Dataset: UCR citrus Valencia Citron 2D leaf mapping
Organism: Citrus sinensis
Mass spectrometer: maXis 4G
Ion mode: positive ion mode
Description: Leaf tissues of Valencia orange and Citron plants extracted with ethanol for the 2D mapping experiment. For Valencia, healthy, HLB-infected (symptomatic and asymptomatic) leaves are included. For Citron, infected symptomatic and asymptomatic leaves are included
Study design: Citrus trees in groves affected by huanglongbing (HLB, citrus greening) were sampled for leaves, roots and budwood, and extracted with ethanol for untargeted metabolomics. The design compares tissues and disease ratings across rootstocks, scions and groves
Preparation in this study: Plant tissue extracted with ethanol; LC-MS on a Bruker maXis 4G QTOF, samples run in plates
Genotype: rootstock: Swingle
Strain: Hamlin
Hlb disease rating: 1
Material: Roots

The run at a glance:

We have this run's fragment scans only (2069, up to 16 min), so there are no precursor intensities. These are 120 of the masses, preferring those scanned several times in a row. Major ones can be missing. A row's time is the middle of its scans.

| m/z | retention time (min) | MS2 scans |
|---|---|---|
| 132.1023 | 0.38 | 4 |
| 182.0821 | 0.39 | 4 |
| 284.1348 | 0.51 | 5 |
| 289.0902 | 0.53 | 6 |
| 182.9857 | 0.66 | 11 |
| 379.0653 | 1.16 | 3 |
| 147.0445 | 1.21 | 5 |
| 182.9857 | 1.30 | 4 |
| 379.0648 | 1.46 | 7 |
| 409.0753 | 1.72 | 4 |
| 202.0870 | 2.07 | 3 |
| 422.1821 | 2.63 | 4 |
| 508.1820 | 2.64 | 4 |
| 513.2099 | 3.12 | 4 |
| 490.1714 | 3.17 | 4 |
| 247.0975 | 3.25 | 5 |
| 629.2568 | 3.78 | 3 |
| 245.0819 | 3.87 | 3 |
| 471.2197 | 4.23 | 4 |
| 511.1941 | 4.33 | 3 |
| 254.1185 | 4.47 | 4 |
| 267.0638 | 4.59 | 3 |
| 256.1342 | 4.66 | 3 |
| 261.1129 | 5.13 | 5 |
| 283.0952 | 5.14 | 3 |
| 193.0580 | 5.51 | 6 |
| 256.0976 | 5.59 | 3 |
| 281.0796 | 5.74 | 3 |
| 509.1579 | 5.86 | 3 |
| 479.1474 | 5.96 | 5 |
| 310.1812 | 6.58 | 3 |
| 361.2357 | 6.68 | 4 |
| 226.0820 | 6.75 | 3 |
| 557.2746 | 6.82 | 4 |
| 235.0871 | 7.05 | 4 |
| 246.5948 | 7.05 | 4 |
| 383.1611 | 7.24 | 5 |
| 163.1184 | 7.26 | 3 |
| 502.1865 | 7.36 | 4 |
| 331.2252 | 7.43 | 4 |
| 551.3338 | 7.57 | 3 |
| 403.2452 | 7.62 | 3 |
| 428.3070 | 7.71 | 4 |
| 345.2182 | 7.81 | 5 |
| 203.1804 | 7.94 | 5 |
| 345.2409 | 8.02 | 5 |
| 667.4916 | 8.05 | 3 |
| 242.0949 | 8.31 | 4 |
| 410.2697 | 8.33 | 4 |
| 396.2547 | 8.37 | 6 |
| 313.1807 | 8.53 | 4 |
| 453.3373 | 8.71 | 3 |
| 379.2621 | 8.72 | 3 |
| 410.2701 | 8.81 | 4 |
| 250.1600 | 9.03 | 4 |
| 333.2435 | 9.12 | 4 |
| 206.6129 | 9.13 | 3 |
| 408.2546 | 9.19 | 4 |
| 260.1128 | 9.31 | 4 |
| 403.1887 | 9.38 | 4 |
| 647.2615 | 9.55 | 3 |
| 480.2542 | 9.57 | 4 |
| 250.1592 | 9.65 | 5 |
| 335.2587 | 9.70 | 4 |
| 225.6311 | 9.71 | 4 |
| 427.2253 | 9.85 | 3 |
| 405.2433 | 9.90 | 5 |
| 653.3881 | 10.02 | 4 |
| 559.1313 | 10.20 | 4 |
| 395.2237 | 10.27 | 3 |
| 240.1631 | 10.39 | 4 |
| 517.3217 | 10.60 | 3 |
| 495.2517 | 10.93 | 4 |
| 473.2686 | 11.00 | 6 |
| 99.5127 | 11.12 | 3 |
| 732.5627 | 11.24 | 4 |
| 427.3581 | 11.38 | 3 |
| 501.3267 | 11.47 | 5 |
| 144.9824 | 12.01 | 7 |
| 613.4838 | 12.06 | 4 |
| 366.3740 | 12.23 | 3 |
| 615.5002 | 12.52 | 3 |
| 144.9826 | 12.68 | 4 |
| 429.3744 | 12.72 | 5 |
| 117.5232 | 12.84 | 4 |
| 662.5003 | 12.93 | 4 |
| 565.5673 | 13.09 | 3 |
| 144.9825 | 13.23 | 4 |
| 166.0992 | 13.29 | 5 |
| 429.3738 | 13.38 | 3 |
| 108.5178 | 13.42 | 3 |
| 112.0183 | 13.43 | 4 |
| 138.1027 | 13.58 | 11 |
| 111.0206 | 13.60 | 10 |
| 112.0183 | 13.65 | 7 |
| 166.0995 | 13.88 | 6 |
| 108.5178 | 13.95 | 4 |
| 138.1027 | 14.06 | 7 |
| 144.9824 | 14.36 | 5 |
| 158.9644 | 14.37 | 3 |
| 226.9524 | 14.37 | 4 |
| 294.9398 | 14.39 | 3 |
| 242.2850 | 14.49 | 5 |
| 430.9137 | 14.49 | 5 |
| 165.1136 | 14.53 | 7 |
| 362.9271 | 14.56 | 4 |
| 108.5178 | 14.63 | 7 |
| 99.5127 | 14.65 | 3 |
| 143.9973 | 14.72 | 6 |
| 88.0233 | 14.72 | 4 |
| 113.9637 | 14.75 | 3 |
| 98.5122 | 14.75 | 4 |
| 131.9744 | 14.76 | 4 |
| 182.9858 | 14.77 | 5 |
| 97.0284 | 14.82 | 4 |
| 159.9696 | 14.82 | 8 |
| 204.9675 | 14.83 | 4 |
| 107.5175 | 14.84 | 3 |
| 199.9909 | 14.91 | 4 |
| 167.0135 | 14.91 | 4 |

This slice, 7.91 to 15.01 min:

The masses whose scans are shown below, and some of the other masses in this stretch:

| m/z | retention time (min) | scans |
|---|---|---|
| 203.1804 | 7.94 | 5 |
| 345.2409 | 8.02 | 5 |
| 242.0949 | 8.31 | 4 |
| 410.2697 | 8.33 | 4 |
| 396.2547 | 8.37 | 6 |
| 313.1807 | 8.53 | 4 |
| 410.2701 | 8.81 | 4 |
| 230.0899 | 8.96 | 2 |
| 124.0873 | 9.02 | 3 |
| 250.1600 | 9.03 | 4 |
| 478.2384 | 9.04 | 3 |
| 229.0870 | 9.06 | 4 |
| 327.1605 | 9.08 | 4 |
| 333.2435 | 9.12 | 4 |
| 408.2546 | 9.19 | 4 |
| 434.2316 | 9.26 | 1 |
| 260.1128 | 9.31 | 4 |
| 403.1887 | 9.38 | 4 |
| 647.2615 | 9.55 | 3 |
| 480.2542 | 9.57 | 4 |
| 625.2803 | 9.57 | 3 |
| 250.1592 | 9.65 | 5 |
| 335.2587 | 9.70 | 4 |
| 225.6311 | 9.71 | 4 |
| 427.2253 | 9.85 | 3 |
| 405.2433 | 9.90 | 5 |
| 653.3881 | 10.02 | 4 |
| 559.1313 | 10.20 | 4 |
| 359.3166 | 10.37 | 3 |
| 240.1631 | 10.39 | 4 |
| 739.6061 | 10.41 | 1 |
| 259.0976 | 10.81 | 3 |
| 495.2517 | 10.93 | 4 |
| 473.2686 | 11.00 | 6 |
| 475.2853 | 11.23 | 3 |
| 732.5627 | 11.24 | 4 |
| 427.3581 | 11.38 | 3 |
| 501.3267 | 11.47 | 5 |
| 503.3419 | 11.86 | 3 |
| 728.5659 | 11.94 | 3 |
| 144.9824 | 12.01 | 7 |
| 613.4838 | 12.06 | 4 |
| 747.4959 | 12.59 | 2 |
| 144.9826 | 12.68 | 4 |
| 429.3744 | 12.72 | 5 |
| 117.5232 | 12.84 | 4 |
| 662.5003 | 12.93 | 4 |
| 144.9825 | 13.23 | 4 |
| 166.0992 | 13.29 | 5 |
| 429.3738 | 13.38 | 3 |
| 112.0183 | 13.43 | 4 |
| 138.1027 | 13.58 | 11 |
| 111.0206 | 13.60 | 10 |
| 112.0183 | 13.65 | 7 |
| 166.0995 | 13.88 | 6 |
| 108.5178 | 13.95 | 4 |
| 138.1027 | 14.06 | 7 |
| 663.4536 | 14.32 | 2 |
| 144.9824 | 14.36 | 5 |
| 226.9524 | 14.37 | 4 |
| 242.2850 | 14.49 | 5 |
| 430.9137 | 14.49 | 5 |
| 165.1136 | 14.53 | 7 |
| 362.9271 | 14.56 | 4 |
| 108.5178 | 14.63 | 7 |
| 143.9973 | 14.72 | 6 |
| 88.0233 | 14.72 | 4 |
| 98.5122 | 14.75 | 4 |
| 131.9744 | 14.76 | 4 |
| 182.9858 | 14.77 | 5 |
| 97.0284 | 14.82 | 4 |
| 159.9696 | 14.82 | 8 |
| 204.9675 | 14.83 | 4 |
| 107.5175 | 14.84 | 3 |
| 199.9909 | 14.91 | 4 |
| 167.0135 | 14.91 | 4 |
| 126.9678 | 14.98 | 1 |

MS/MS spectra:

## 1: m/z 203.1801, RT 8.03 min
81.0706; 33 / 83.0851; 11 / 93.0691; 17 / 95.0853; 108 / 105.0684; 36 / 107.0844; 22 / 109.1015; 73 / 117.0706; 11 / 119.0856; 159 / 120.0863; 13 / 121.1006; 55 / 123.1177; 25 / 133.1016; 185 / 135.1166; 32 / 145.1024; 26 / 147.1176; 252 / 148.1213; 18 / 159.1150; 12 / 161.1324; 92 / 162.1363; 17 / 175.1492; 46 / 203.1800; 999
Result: The ion is C15H23+. Confidence 1.00.
Fragment ions: 81.0706 C6H9+ | 83.0851 C6H11+ | 95.0853 C7H11+ | 109.1015 C8H13+ (C7H10 lost) | 117.0706 C9H9+ (C6H14 lost) | 119.0856 C9H11+ (C6H12 lost) | 121.1006 C9H13+ (C6H10 lost) | 123.1177 C9H15+ (C6H8 lost) | 133.1016 C10H13+ (C5H10 lost) | 135.1166 C10H15+ (C5H8 lost) | 145.1024 C11H13+ (C4H10 lost) | 147.1176 C11H15+ (C4H8 lost) | 161.1324 C12H17+ (C3H6 lost) | 175.1492 C13H19+ (C2H4 lost) | 203.1800 C15H23+ precursor

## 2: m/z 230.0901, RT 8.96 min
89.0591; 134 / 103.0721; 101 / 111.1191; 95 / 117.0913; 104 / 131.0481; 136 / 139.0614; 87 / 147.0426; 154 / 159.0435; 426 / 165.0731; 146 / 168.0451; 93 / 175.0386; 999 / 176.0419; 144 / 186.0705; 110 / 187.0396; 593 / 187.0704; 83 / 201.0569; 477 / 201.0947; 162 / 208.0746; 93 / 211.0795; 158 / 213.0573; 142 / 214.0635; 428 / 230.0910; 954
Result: The ion is C14H13O3+. What was isolated is the M+1 isotope of that ion.

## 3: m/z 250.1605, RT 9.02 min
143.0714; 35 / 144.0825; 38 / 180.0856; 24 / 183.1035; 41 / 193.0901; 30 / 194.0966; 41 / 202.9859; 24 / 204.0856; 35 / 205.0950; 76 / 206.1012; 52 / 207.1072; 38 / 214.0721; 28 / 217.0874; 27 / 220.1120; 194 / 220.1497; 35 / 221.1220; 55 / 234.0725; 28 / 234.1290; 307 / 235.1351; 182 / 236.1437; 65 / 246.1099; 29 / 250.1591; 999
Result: Likely formula C18H19N ([M+H]+, ion C18H20N+). A better scan would help confirm this. Confidence 0.77.
Fragment ions: 194.0966 C14H12N+ (C4H8 lost) | 220.1120 C16H14N+ (C2H6 lost) | 234.1290 C17H16N+ (CH4 lost) | 235.1351 C17H17N+• | 236.1437 C17H18N+ (CH2 lost) | 250.1591 C18H20N+ precursor

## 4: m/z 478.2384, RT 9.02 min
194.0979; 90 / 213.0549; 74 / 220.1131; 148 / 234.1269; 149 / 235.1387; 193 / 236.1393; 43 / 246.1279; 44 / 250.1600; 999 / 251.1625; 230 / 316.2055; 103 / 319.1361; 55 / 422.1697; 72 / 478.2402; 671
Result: Tentative formulas, best first: C24H36N3O5S+ 0.13. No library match.

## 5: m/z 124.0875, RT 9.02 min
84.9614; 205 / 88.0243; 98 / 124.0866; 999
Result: Tentative composition C6H10N3+. A better scan would help confirm this.

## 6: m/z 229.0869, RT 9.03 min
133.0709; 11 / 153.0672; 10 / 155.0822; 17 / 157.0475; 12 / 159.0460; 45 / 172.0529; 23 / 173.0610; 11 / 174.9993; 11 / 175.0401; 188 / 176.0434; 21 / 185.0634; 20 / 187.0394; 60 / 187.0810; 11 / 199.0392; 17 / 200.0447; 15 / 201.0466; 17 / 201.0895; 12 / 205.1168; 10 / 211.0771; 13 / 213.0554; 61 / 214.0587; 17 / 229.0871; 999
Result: Likely formula C14H12O3 ([M+H]+, ion C14H13O3+). Confidence 0.80. Class: Coumarins and derivatives. A better scan would help confirm this.
Chance of each structure for C14H12O3 [M+H]+: Seselin, CC1(C)C=Cc2c(ccc3ccc(=O)oc23)O1 (8%) | angenomalin, C=C(C)C1Cc2c(ccc3ccc(=O)oc23)O1 (7%) | other (85%)
Fragment ions: 172.0529 C11H8O2+• | 173.0610 C11H9O2+ (C3H4O lost) | 175.0401 C10H7O3+ (C4H6 lost) | 187.0394 C11H7O3+ (C3H6 lost) | 199.0392 C12H7O3+ (C2H6 lost) | 211.0771 C14H11O2+ (H2O lost) | 213.0554 C13H9O3+ (CH4 lost) | 229.0871 C14H13O3+ precursor

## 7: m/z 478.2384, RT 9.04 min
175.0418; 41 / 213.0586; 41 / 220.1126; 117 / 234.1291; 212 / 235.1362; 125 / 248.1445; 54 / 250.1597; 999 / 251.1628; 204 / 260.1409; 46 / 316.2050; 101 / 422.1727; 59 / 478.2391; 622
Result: Tentative formulas, best first: C24H36N3O5S+ 0.14. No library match.

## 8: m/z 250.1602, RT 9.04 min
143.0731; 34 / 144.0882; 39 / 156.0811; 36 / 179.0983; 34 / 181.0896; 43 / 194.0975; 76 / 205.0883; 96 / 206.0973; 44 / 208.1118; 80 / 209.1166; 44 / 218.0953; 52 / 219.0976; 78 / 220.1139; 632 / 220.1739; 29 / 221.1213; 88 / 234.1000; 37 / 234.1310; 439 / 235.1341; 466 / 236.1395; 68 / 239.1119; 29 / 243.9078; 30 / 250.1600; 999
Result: The ion is C18H20N+. A better scan would help confirm this.

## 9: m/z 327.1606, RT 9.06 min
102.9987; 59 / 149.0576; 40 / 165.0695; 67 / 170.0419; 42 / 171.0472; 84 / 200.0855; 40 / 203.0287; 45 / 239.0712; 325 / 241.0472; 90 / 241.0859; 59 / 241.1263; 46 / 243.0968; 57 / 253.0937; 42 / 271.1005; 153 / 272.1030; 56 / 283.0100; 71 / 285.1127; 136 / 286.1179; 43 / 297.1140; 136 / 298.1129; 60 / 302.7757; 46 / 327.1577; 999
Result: Likely formula C20H22O4 ([M+H]+, ion C20H23O4+).

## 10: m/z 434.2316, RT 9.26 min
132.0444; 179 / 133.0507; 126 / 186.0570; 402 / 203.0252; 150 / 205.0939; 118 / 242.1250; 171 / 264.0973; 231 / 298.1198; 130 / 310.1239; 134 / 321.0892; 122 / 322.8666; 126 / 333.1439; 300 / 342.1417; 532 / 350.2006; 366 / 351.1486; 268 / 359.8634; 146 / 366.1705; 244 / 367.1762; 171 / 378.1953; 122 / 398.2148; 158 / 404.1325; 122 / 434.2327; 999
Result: Mass differences fit C5H8 to 366.1705. No confident formula. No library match.

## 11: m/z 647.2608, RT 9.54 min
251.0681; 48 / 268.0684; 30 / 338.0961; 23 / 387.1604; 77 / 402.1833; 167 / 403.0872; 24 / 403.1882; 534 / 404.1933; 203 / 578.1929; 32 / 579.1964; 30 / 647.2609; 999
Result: Likely formula C38H40O8 ([M+Na]+, ion C38H40NaO8+). Confidence 0.95. Class: Coumarins and derivatives.
Chance of each structure for C38H40O8 [M+Na]+: C=CC(C)(C)c1cc2c(OC3c4c(ccc5ccc(=O)oc45)OC(C)(C)C3O)c3c(c(C(C)(C)C=C)c2oc1=O)OC(C)(C)C=C3 (30%) | other (70%)
Fragment ions: 251.0681 C14H12NaO3+ | 387.1604 C25H23O4+ | 403.1882 C24H28NaO4+ | 647.2609 C38H40NaO8+ precursor

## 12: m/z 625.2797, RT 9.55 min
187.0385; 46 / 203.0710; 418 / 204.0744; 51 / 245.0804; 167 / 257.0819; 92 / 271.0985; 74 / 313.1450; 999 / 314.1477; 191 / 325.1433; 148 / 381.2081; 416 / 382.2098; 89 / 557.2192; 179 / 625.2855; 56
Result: Comes out with scan 11, and together they fit one molecule, C38H40O8, as [M+Na]+ there and [M+H]+ here. The ion is then C38H41O8+.
Fragment ions: 187.0385 C11H7O3+ | 203.0710 C12H11O3+ | 245.0804 C14H13O4+ | 257.0819 C15H13O4+ | 271.0985 C16H15O4+ | 313.1450 C19H21O4+ | 325.1433 C20H21O4+ | 381.2081 C24H29O4+ | 557.2192 C33H33O8+ (C5H8 lost) | 625.2855 C38H41O8+ precursor

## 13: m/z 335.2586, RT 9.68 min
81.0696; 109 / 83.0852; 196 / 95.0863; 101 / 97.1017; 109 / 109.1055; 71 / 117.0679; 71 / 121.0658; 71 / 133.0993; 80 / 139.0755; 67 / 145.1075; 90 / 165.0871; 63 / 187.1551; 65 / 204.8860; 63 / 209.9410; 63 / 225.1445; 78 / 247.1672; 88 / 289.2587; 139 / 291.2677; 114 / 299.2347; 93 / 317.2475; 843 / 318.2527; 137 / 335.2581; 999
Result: The ion is C21H35O3+. Confidence 0.93.
Chance of each structure for C21H34O3 [M+H]+: CC12CC(O)C3C(CCC4CCCCC43C)C1CCC2C(=O)CO (10%) | other (90%)
Fragment ions: 81.0696 C6H9+ | 83.0852 C6H11+ | 95.0863 C7H11+ | 97.1017 C7H13+ | 121.0658 C8H9O+ | 139.0755 C8H11O2+ | 291.2677 C20H35O+ (CO2 lost) | 317.2475 C21H33O2+ (H2O lost) | 335.2581 C21H35O3+ precursor

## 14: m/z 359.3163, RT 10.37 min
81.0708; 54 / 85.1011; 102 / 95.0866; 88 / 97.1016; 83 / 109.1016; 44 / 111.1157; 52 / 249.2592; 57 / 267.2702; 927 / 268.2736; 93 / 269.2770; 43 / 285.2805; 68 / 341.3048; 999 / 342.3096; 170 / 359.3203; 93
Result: The ion is C21H43O4+. Confidence 1.00. Class: Glycerolipids.
Fragment ions: 81.0708 C6H9+ | 85.1011 C6H13+ | 95.0866 C7H11+ | 97.1016 C7H13+ | 109.1016 C8H13+ | 249.2592 C18H33+ | 267.2702 C18H35O+ (C3H8O3 lost) | 285.2805 C18H37O2+ (C3H6O2 lost) | 341.3048 C21H41O3+ (H2O lost) | 359.3203 C21H43O4+ precursor

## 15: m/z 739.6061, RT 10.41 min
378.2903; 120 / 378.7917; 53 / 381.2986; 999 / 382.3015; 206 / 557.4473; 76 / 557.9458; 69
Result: The ion is C42H84NaO8+. Confidence 0.97.

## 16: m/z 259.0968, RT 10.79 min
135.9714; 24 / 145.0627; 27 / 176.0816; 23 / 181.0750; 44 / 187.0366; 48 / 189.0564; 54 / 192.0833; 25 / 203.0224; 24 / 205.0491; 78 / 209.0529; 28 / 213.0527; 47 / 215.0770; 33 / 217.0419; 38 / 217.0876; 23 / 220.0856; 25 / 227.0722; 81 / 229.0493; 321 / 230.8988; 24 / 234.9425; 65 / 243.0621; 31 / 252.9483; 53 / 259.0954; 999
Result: The ion is C15H15O4+. Confidence 0.99. Class: Coumarins and derivatives.
Chance of each structure for C15H14O4 [M+H]+: Xanthoxyletin, COc1c2c(cc3oc(=O)ccc13)OC(C)(C)C=C2 (23%) | 5-Methoxyseselin, COc1cc2c(c3oc(=O)ccc13)C=CC(C)(C)O2 (8%) | Alloxanthoxyletin, COc1cc2oc(=O)ccc2c2c1C=CC(C)(C)O2 (8%) | 4-methoxy-8,8-dimethylpyrano[2,3-f]chromen-2-one, COc1cc(=O)oc2c3c(ccc12)OC(C)(C)C=C3 (5%) | other (56%)
Fragment ions: 205.0491 C11H9O4+ (C4H6 lost) | 217.0876 C13H13O3+ (C2H2O lost) | 227.0722 C14H11O3+ (CH4O lost) | 229.0493 C13H9O4+ (C2H6 lost) | 259.0954 C15H15O4+ precursor

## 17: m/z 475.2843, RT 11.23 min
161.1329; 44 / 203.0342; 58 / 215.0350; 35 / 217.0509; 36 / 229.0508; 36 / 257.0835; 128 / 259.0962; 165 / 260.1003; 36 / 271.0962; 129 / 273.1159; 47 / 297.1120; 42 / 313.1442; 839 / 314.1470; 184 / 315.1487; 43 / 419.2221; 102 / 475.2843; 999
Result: Mass differences fit C4H8 to 419.2221. Low-mass fragments fit 161.1329 C12H17+. Tentative formulas, best first: C23H43N2O6S+ 0.21. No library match.

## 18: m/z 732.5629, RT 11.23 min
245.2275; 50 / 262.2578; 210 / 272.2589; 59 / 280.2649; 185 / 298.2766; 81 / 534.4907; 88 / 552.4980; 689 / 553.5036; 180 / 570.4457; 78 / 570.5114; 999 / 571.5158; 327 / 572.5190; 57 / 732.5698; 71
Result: Likely formula C40H77NO10 ([M+H]+, ion C40H78NO10+). Confidence 0.97. Class: Sphingolipids.
Fragment ions: 245.2275 C18H29+ | 272.2589 C16H34NO2+ | 280.2649 C18H34NO+ | 298.2766 C18H36NO2+ | 534.4907 C34H64NO3+ | 552.4980 C34H66NO4+ | 570.5114 C34H68NO5+ | 732.5698 C40H78NO10+ precursor

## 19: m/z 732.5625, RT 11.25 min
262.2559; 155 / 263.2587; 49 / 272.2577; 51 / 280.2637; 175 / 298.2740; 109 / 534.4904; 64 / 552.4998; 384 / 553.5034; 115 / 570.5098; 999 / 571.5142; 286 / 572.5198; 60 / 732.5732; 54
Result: Likely formula C40H77NO10 ([M+H]+, ion C40H78NO10+). Confidence 0.96. Class: Sphingolipids.
Fragment ions: 272.2577 C16H34NO2+ | 280.2637 C18H34NO+ | 298.2740 C18H36NO2+ | 534.4904 C34H64NO3+ | 552.4998 C34H66NO4+ | 570.5098 C34H68NO5+

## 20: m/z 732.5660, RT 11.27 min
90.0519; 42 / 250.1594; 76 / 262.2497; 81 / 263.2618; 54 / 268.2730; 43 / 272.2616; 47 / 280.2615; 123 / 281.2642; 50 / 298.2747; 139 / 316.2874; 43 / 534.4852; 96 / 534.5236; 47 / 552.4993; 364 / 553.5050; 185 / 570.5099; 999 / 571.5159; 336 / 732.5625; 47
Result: Likely formula C40H77NO10 ([M+H]+, ion C40H78NO10+). Confidence 0.94. Class: Sphingolipids.
Fragment ions: 250.1594 C18H20N+ | 298.2747 C18H36NO2+ | 316.2874 C18H38NO3+ | 534.5236 C35H68NO2+ | 552.4993 C34H66NO4+ | 570.5099 C34H68NO5+ | 732.5625 C40H78NO10+ precursor

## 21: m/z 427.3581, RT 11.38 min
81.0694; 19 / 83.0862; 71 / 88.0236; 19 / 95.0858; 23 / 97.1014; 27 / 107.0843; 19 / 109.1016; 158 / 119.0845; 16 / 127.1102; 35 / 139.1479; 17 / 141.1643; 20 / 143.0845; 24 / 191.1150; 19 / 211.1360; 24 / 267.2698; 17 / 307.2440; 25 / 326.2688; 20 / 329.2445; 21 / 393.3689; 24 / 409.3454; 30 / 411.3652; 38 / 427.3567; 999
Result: The ion is C29H47O2+. Confidence 0.97. Class: Steroids and steroid derivatives.
Chance of each structure for C29H46O2 [M+H]+: CC(C)C(=O)CCC(C)C1CCC2(C)C3=C(CCC12C)C1(C)CCC(=O)C(C)C1CC3 (18%) | CC(CC=CC(C)(C)O)C1CCC2C3C=CC45OCC3(CCC12C)C4CCCC5(C)C (8%) | CCC(C)=C(C)CCC(C)C1CCC2C3C(=O)C=C4CC(O)CCC4(C)C3CCC12C (4%) | other (70%)
Fragment ions: 81.0694 C6H9+ | 83.0862 C6H11+ | 95.0858 C7H11+ | 97.1014 C7H13+ | 109.1016 C8H13+ | 139.1479 C10H19+ | 141.1643 C10H21+ | 267.2698 C18H35O+ | 409.3454 C29H45O+ (H2O lost) | 427.3567 C29H47O2+ precursor

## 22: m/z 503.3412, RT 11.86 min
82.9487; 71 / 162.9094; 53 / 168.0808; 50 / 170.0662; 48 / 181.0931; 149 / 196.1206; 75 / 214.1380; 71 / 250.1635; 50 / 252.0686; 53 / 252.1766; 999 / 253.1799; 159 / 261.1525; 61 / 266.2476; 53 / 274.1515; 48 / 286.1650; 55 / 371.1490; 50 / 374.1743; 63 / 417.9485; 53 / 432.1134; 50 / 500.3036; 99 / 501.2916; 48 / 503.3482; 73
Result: Tentative composition C36H43N2+. A better scan would help confirm this. Confidence 0.74.
Fragment ions: 168.0808 C12H10N+ | 252.1766 C18H22N+ | 503.3482 C36H43N2+ precursor

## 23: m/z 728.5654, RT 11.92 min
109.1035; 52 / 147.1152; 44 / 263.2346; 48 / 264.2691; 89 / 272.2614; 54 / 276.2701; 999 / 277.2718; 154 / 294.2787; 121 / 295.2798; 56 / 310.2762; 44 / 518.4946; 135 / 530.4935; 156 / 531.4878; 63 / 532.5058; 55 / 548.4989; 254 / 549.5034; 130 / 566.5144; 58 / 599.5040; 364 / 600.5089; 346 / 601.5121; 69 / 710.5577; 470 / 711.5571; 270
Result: [M+H]+ of HexCer 35:2;O3, C41H77NO9. Confidence 0.93.
Fragment ions: 264.2691 C18H34N+ | 276.2701 C19H34N+ | 294.2787 C19H36NO+ | 310.2762 C19H36NO2+ | 518.4946 C34H64NO2+ | 530.4935 C35H64NO2+ | 548.4989 C39H64O+• | 549.5034 C39H65O+ | 566.5144 C35H68NO4+ | 599.5040 C39H67O4+ | 710.5577 C41H76NO8+ (H2O lost)

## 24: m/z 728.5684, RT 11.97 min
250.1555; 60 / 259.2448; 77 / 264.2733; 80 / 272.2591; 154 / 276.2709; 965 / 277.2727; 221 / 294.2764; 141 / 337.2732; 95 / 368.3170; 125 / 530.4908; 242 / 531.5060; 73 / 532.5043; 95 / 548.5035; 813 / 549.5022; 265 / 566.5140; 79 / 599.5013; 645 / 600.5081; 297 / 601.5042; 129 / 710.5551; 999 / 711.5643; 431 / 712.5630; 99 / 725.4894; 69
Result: [M+H]+ of HexCer 35:2;O3, C41H77NO9. Confidence 0.94.
Fragment ions: 272.2591 C16H34NO2+ | 276.2709 C19H34N+ | 337.2732 C21H37O3+ | 368.3170 C22H42NO3+ | 548.5035 C35H66NO3+ | 549.5022 C39H65O+ | 566.5140 C35H68NO4+ | 599.5013 C39H67O4+ | 710.5551 C41H76NO8+ (H2O lost) | 711.5643 C41H77NO8+•

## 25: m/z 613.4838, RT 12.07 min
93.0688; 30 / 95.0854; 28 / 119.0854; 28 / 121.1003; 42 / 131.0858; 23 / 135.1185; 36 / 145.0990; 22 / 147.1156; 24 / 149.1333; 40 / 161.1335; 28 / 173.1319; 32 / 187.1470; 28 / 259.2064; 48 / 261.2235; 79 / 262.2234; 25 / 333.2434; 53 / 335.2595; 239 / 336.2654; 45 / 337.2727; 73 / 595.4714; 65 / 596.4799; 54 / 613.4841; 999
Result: Likely formula C39H64O5 ([M+H]+, ion C39H65O5+). Confidence 0.95. Class: Glycerolipids.
Fragment ions: 95.0854 C7H11+ | 119.0854 C9H11+ | 131.0858 C10H11+ | 149.1333 C11H17+ | 161.1335 C12H17+ | 259.2064 C18H27O+ | 261.2235 C18H29O+ | 333.2434 C21H33O3+ | 335.2595 C21H35O3+ | 337.2727 C21H37O3+ | 595.4714 C39H63O4+ (H2O lost) | 596.4799 C39H64O4+• | 613.4841 C39H65O5+ precursor

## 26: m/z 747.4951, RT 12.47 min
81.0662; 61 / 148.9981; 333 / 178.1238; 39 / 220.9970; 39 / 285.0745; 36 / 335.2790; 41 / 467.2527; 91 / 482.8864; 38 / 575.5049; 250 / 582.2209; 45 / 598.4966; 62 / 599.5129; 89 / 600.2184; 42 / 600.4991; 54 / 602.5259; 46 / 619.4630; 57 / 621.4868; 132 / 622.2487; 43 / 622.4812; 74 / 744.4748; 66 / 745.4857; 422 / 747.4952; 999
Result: Tentative composition C41H73NaO8P+. Confidence 0.72. Class: Glycerophospholipids.
Chance of each structure for C41H73O8P [M+Na]+: CCCCCC=CCC=CCC=CCC=CCCCC(=O)OC(COC(=O)CCCCCCCCCCCCCCC)COP(=O)(O)OCC (38%) | CCC=CCC=CCC=CCC=CCCC(=O)OC(COC(=O)CCCCCCCCCCCCCCCCCCC)COP(=O)(O)OCC (10%) | other (52%)
Fragment ions: 148.9981 C2H7NaO4P+ | 220.9970 C8H7NaO4P+ | 335.2790 C18H39O5+ | 467.2527 C23H41NaO6P+ | 747.4952 C41H73NaO8P+ precursor

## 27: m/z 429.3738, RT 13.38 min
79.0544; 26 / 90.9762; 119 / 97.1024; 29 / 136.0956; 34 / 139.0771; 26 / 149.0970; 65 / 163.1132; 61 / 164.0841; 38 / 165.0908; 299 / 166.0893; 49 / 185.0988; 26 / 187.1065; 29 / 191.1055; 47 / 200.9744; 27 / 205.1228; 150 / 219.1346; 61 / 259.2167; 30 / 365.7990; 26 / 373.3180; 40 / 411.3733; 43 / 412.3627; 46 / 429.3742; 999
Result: The ion is C29H49O2+. Confidence 0.99.
Fragment ions: 79.0544 C6H7+ | 97.1024 C7H13+ | 149.0970 C10H13O+ | 163.1132 C11H15O+ | 164.0841 C10H12O2+• | 165.0908 C10H13O2+ | 205.1228 C13H17O2+ | 429.3742 C29H49O2+ precursor

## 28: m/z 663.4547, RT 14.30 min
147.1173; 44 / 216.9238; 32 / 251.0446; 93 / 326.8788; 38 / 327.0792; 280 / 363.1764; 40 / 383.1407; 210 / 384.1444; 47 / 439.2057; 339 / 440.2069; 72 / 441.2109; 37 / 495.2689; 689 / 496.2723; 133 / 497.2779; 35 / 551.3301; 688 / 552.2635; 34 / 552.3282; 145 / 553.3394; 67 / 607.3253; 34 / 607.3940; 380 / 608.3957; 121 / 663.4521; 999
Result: [M+H]+, C42H63O4P, CC(C)(C)c1ccc(OP(=O)(Oc2ccc(C(C)(C)C)cc2C(C)(C)C)Oc2ccc(C(C)(C)C)cc2C(C)(C)C)c(C(C)(C)C)c1, Tris(2,4-di-tert-butylphenyl)phosphate [level 2]. Class: Organic phosphoric acids and derivatives.
Fragment ions: 327.0792 C18H16O4P+ | 383.1407 C22H24O4P+ | 439.2057 C26H32O4P+ | 495.2689 C30H40O4P+ | 551.3301 C34H48O4P+ | 607.3940 C38H56O4P+ (C4H8 lost) | 663.4521 C42H64O4P+ precursor

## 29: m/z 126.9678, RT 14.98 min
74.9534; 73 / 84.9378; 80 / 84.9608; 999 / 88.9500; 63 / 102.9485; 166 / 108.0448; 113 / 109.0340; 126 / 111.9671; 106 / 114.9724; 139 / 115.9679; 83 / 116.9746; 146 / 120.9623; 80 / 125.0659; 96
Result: Likely inorganic or metal-containing ion. Confidence 0.65.

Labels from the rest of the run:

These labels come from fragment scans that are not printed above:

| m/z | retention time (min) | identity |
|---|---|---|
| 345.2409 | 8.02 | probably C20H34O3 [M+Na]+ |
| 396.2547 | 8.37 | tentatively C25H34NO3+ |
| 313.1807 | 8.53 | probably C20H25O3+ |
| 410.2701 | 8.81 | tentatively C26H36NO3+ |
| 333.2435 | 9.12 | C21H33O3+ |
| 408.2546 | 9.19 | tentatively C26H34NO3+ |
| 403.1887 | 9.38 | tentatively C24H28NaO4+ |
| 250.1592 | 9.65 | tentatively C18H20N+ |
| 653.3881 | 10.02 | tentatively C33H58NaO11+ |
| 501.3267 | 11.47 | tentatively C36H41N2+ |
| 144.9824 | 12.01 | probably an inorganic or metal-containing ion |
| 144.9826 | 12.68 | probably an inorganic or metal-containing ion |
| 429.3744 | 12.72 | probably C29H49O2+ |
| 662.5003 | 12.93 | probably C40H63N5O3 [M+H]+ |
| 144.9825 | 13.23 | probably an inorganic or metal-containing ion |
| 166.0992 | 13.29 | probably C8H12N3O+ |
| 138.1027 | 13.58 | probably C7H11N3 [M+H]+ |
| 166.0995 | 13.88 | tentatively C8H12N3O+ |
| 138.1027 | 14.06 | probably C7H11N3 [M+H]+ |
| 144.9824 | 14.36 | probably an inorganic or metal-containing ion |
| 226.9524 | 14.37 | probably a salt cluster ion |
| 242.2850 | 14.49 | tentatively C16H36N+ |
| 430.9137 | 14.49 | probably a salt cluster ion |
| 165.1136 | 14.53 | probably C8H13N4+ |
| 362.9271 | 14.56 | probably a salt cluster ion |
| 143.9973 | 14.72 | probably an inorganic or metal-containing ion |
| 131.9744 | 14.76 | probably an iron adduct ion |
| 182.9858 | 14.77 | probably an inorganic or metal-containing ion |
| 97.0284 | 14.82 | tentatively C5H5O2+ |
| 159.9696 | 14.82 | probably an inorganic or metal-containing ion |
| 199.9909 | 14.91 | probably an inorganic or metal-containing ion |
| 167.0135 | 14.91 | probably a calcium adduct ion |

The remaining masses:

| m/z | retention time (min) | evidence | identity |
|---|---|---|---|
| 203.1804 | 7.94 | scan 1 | C15H23+ |
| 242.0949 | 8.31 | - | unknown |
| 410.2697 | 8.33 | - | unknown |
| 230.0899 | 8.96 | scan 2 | perhaps an isotope peak of C14H13O3+ |
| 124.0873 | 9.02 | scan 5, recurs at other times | tentatively C6H10N3+ (perhaps background, or a peak's tail) |
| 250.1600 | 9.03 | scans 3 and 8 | probably C18H19N [M+H]+ |
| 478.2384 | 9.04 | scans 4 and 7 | unknown |
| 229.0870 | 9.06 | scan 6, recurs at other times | probably C14H12O3 [M+H]+ (perhaps background, or a peak's tail) |
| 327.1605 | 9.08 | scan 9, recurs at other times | probably C20H22O4 [M+H]+ (perhaps background, or a peak's tail) |
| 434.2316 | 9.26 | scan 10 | unknown |
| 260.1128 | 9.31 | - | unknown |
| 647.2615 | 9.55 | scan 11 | probably C38H40O8 [M+Na]+ |
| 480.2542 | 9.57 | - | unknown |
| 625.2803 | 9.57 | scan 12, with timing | probably [M+H]+ of the molecule that gives 647.2615 (C38H40O8) |
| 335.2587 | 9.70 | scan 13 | C21H35O3+ |
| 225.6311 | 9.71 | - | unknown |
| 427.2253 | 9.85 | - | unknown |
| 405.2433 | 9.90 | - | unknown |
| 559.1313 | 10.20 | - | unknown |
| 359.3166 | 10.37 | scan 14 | C21H43O4+ |
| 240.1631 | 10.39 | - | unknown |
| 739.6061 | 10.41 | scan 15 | C42H84NaO8+ |
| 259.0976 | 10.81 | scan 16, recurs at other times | C15H15O4+ (perhaps background, or a peak's tail) |
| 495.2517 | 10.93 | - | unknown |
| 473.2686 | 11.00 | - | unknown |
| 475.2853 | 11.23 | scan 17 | unknown |
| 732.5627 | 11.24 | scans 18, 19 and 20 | probably C40H77NO10 [M+H]+ |
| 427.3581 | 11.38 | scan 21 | C29H47O2+ |
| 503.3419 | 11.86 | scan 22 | tentatively C36H43N2+ |
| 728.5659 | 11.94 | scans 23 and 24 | HexCer 35:2;O3, C41H77NO9 [M+H]+ |
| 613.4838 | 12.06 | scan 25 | probably C39H64O5 [M+H]+ |
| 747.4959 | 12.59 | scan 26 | tentatively C41H73NaO8P+ |
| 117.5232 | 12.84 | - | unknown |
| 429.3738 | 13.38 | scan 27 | C29H49O2+ |
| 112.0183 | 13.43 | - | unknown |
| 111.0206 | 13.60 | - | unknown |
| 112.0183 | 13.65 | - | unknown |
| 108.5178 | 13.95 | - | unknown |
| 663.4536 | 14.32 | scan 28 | putatively Tris(2,4-di-tert-butylphenyl)phosphate, C42H63O4P [M+H]+, usually a lab contaminant |
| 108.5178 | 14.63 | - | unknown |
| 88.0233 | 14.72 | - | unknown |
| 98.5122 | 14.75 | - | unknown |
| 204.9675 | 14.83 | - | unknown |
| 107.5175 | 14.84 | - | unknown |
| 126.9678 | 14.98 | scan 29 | probably an inorganic or metal-containing ion |

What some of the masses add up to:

- At 9.55 min, 2 masses probably come from one molecule, C38H40O8: 647.2615 [M+Na]+ and 625.2803 [M+H]+.